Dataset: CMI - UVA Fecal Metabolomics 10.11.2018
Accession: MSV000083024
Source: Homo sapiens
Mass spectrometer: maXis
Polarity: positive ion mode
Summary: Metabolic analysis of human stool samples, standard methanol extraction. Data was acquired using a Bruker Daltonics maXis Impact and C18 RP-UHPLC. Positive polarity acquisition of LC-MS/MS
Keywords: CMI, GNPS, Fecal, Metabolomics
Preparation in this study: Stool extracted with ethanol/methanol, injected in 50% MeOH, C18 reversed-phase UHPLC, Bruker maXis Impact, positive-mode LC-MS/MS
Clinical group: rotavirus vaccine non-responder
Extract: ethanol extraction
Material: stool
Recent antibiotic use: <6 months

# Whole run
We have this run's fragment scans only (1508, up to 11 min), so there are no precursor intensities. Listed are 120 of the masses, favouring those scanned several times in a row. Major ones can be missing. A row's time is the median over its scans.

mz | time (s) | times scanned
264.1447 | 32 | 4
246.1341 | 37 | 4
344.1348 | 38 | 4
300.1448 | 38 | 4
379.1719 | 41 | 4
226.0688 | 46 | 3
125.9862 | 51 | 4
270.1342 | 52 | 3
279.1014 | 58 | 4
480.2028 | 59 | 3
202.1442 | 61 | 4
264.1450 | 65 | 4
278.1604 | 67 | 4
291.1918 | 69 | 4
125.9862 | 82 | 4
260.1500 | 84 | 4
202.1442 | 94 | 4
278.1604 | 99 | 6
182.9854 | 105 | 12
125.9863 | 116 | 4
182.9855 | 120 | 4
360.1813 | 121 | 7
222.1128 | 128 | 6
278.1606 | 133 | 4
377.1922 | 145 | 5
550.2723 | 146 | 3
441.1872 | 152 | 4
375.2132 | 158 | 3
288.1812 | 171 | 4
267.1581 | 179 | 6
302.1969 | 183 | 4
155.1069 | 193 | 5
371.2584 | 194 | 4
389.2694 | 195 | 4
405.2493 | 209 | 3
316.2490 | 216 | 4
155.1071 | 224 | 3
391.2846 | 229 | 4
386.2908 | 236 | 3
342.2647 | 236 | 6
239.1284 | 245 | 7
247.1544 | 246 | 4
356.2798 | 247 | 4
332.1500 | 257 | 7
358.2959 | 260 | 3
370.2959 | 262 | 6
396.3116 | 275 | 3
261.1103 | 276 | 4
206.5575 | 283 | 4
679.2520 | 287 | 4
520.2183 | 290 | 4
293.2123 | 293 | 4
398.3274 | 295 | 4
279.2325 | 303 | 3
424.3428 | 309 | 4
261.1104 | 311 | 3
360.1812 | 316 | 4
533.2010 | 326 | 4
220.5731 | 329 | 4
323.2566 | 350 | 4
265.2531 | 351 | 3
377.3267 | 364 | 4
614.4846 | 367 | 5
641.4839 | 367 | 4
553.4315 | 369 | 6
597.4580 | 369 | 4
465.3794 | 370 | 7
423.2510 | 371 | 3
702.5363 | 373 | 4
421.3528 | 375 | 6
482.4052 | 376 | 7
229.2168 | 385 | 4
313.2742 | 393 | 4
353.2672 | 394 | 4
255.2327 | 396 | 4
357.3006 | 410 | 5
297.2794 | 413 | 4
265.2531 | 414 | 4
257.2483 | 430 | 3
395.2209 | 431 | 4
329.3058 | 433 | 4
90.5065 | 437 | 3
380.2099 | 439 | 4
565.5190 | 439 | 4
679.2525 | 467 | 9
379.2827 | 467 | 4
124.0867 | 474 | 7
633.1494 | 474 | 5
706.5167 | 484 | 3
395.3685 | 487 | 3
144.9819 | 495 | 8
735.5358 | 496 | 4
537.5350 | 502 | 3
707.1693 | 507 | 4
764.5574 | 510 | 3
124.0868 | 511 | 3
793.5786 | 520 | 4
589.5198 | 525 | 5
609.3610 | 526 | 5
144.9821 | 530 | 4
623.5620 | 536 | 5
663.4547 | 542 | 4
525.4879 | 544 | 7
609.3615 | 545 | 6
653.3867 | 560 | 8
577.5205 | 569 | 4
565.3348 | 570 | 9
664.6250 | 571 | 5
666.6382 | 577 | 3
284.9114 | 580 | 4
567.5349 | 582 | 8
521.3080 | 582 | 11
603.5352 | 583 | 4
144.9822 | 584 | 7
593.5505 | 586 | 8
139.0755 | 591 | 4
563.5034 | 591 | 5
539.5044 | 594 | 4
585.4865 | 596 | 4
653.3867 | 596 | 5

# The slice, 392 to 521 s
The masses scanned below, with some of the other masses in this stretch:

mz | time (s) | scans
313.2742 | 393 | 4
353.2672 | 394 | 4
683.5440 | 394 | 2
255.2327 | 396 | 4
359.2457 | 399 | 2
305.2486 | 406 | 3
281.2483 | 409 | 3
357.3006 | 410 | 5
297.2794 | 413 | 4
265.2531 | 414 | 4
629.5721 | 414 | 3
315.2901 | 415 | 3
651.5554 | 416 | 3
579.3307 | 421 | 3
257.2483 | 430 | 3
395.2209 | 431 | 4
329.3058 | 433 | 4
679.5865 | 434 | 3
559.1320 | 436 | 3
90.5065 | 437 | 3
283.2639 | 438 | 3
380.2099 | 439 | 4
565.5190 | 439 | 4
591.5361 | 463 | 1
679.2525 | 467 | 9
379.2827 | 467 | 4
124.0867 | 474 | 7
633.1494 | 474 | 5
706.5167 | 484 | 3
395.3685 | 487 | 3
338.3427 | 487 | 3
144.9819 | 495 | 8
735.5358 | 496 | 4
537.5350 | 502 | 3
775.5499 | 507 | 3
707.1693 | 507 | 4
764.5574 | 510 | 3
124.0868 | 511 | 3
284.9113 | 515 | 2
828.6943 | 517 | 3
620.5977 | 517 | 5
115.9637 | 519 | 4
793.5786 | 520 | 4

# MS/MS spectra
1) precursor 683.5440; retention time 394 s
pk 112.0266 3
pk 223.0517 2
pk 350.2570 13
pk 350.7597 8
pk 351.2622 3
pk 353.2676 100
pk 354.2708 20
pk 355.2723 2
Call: Composition C38H76NaO8+; not identified further.
Annotated peaks:
  353.2676: C21H37O4+

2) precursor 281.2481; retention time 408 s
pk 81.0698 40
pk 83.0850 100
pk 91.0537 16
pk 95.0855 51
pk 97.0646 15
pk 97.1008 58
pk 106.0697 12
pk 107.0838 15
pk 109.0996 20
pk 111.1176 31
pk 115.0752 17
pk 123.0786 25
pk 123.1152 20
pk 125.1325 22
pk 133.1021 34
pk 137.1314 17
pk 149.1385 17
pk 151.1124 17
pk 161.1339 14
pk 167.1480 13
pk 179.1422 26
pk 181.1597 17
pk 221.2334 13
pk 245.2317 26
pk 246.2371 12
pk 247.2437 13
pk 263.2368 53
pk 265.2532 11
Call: Composition C18H33O2+; not identified further.
Annotated peaks:
  81.0698: C6H9+
  83.0850: C6H11+
  91.0537: C7H7+
  95.0855: C7H11+
  97.0646: C6H9O+
  97.1008: C7H13+
  111.1176: C8H15+
  115.0752: C6H11O2+
  125.1325: C9H17+
  133.1021: C10H13+
  137.1314: C10H17+
  151.1124: C10H15O+
  179.1422: C12H19O+
  263.2368: C18H31O+ (H2O lost)

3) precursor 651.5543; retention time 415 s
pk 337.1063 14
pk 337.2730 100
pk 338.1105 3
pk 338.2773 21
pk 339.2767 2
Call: Composition C38H76NaO6+; not identified further. Class: Fatty Acyls.
Annotated peaks:
  337.2730: C21H37O3+

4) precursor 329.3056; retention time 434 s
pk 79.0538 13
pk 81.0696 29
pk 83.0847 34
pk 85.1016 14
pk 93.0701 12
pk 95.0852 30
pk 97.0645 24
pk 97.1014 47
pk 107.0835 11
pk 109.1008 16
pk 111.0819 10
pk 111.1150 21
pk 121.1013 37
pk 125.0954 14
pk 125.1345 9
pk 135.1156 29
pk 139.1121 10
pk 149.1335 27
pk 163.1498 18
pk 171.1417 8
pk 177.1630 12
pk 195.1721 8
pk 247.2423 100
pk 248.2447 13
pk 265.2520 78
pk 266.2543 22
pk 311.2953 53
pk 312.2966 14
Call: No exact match. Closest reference: FA 18:1 ethyl ester ([M+H]+ 311.2945), shifted by +18.0106 (+H2O). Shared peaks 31, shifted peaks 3. That gives C20H41O3+. Most simply water added: a hydrated form, or a less dehydrated ion of the same compound, position undetermined. Treat the relationship as a lead only.
Annotated peaks:
  79.0538: C6H7+
  81.0696: C6H9+
  83.0847: C6H11+
  85.1016: C6H13+
  93.0701: C7H9+
  95.0852: C7H11+
  97.0645: C6H9O+
  97.1014: C7H13+
  109.1008: C8H13+
  121.1013: C9H13+
  125.0954: C8H13O+
  139.1121: C9H15O+
  177.1630: C13H21+
  247.2423: C18H31+
  265.2520: C18H33O+
  311.2953: C20H39O2+ (H2O lost)

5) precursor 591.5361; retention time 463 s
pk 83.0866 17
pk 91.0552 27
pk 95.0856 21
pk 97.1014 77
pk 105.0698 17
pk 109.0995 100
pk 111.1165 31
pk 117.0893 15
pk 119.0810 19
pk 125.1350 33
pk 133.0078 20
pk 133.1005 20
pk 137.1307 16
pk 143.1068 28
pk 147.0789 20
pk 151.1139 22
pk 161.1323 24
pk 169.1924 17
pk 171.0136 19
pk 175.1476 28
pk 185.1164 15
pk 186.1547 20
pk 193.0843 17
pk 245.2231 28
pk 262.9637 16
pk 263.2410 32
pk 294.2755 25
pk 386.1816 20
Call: Tentative composition C38H71O4+. Much of the strong signal is not assigned to this ion.

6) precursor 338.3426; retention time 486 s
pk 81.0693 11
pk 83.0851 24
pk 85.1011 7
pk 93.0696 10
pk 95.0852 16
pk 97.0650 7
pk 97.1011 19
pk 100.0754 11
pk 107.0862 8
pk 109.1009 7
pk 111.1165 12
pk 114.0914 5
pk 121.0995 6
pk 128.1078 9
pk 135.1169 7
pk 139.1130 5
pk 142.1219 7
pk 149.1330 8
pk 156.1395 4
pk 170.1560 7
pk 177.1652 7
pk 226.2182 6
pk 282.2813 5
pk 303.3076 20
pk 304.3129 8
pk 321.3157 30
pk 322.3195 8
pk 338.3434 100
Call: Ion C22H44NO+, likely [M+H]+ of C22H43NO; structure open. Class: Fatty Acyls.
Annotated peaks:
  81.0693: C6H9+
  83.0851: C6H11+
  85.1011: C6H13+
  93.0696: C7H9+
  95.0852: C7H11+
  97.0650: C6H9O+
  97.1011: C7H13+
  100.0754: C5H10NO+
  107.0862: C8H11+
  109.1009: C8H13+
  111.1165: C8H15+
  114.0914: C6H12NO+
  128.1078: C7H14NO+
  135.1169: C10H15+
  142.1219: C8H16NO+
  149.1330: C11H17+
  321.3157: C22H41O+ (NH3 lost)
  338.3434: C22H44NO+ (precursor)

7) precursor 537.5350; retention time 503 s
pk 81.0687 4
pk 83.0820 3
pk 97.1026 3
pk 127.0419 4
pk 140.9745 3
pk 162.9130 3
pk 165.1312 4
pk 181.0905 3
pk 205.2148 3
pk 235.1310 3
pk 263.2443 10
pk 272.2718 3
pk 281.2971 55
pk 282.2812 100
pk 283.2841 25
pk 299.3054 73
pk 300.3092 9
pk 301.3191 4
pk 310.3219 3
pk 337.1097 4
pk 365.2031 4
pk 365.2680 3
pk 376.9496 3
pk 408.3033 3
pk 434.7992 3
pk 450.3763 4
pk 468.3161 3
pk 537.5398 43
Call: Tentative composition C34H69N2O2+. A better scan would help confirm this.

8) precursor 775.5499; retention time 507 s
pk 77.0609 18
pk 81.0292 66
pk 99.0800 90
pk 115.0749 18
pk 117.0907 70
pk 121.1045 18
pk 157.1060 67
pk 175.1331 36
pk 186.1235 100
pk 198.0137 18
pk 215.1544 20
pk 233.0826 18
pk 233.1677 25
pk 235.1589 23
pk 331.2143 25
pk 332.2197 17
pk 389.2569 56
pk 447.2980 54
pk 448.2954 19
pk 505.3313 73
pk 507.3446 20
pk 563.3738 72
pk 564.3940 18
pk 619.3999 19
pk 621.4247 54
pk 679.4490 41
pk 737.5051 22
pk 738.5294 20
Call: Tentative composition C42H80O10P+.

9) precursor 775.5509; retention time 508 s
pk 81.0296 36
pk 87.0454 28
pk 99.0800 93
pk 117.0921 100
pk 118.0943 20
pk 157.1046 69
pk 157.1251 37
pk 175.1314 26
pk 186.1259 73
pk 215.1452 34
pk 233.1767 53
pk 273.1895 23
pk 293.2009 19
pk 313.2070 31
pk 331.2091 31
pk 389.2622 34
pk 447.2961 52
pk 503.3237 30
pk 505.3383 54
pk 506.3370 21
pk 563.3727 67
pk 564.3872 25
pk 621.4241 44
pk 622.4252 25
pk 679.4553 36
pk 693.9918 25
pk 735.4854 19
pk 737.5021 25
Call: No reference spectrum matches. No confident formula. Small ions: 99.0800 C6H11O+.

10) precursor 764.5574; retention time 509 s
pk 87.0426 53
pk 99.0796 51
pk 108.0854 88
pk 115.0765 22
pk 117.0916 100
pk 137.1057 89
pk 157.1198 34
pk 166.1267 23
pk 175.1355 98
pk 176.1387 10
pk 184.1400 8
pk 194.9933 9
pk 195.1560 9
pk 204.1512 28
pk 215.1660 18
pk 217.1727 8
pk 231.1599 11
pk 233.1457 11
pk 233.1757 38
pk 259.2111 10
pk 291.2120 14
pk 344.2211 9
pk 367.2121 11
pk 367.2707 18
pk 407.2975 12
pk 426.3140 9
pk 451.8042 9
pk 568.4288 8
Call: Tentative composition C44H79NO7P+. A better scan would help confirm this.

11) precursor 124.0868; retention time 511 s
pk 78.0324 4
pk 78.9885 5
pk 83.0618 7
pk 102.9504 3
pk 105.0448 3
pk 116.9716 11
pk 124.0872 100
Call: Composition C6H10N3+; not identified further. A better scan would help confirm this.

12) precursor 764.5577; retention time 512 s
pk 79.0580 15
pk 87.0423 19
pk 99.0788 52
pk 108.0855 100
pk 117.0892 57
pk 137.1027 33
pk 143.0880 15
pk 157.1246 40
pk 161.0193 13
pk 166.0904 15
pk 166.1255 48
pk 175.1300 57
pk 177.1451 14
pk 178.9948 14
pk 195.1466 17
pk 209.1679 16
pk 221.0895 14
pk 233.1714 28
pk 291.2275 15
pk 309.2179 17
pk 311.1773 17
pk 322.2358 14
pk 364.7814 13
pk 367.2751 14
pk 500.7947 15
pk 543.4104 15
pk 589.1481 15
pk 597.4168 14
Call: Tentative composition C44H79NO7P+. A better scan would help confirm this. Much of the strong signal is not assigned to this ion.

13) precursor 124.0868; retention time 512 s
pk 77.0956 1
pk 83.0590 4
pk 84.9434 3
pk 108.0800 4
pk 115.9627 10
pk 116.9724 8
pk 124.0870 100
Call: Tentative composition C6H10N3+.

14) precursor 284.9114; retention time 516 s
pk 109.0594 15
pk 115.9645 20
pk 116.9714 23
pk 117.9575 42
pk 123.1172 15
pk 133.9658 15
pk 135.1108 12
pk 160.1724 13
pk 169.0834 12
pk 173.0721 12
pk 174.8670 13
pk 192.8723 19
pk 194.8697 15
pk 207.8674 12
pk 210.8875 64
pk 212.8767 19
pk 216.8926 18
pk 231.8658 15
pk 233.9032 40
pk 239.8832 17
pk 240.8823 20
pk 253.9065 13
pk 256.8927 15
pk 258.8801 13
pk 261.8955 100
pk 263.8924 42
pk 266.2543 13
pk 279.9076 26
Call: Reads as inorganic or metal-containing ion.

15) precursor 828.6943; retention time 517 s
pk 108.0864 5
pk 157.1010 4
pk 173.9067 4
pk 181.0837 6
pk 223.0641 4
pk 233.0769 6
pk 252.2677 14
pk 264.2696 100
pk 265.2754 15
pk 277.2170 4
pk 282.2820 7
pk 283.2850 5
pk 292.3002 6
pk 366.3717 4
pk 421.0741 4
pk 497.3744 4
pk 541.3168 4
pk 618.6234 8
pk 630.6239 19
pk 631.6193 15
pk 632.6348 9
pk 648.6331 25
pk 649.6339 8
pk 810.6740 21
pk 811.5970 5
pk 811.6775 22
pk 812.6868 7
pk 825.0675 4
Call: Composition C48H94NO9+; not identified further.

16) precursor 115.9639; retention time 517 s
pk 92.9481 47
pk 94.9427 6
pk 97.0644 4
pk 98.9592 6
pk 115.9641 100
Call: Reads as inorganic or metal-containing ion.

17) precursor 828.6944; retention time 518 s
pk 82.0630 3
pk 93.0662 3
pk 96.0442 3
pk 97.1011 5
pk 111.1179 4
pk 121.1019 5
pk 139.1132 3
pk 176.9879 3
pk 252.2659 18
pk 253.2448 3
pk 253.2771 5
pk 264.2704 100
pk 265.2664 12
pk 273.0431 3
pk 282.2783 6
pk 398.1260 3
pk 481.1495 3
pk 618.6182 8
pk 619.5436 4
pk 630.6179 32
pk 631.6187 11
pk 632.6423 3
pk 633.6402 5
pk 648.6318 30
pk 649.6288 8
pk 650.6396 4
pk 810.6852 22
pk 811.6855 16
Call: Composition C48H94NO9+; not identified further.

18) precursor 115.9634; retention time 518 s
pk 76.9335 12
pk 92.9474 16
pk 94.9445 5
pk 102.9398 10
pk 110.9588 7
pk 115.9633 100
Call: Reads as inorganic or metal-containing ion.

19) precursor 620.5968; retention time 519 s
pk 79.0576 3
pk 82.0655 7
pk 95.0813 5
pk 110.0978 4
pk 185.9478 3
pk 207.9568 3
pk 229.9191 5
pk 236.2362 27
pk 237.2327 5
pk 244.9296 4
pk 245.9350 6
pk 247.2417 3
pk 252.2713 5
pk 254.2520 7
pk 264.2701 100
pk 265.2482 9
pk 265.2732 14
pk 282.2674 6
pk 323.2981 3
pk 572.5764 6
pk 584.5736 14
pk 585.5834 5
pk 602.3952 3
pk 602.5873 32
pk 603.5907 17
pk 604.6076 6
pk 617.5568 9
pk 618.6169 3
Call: Tentative composition C40H78NO3+.

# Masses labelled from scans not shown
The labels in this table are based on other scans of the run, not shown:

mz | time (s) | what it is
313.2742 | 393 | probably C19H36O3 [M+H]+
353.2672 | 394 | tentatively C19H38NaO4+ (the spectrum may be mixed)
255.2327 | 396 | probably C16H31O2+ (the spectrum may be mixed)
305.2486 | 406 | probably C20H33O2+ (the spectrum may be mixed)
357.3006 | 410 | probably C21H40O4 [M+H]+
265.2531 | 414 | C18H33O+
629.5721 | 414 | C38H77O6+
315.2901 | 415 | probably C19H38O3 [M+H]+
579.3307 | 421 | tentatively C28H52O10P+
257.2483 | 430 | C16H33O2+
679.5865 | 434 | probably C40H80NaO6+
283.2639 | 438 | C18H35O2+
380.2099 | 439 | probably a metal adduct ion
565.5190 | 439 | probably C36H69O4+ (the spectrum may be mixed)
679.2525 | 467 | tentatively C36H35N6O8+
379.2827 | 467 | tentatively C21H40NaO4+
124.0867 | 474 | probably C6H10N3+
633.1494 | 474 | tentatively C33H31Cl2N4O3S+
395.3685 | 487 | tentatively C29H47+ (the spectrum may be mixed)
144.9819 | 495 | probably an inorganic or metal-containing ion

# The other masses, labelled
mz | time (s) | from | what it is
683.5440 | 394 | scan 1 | C38H76NaO8+
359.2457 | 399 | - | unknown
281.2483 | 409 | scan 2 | C18H33O2+
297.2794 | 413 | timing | probably [M+H-H2O]+ of the molecule that gives 315.2901 (C19H38O3)
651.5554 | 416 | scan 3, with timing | probably [2M+Na]+ of the molecule that gives 315.2901 (C19H38O3)
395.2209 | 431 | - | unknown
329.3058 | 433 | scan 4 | C20H41O3+
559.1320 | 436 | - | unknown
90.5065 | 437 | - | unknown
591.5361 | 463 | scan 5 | tentatively C38H71O4+ (the spectrum may be mixed)
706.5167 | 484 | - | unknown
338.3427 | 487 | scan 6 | probably C22H43NO [M+H]+
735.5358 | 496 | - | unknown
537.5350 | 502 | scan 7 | tentatively C34H69N2O2+
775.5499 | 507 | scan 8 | tentatively C42H80O10P+
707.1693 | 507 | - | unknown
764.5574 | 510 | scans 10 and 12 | tentatively C44H79NO7P+
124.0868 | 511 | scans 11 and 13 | probably C6H10N3+
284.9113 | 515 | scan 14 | probably an inorganic or metal-containing ion
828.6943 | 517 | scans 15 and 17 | probably C48H94NO9+
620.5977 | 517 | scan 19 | tentatively C40H78NO3+
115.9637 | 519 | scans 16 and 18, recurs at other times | probably an inorganic or metal-containing ion (perhaps background, or a peak's tail)
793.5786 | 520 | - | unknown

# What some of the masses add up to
- At 415 s, 3 masses probably come from one molecule, C19H38O3: 315.2901 [M+H]+, 297.2794 [M+H-H2O]+ and 651.5554 [2M+Na]+.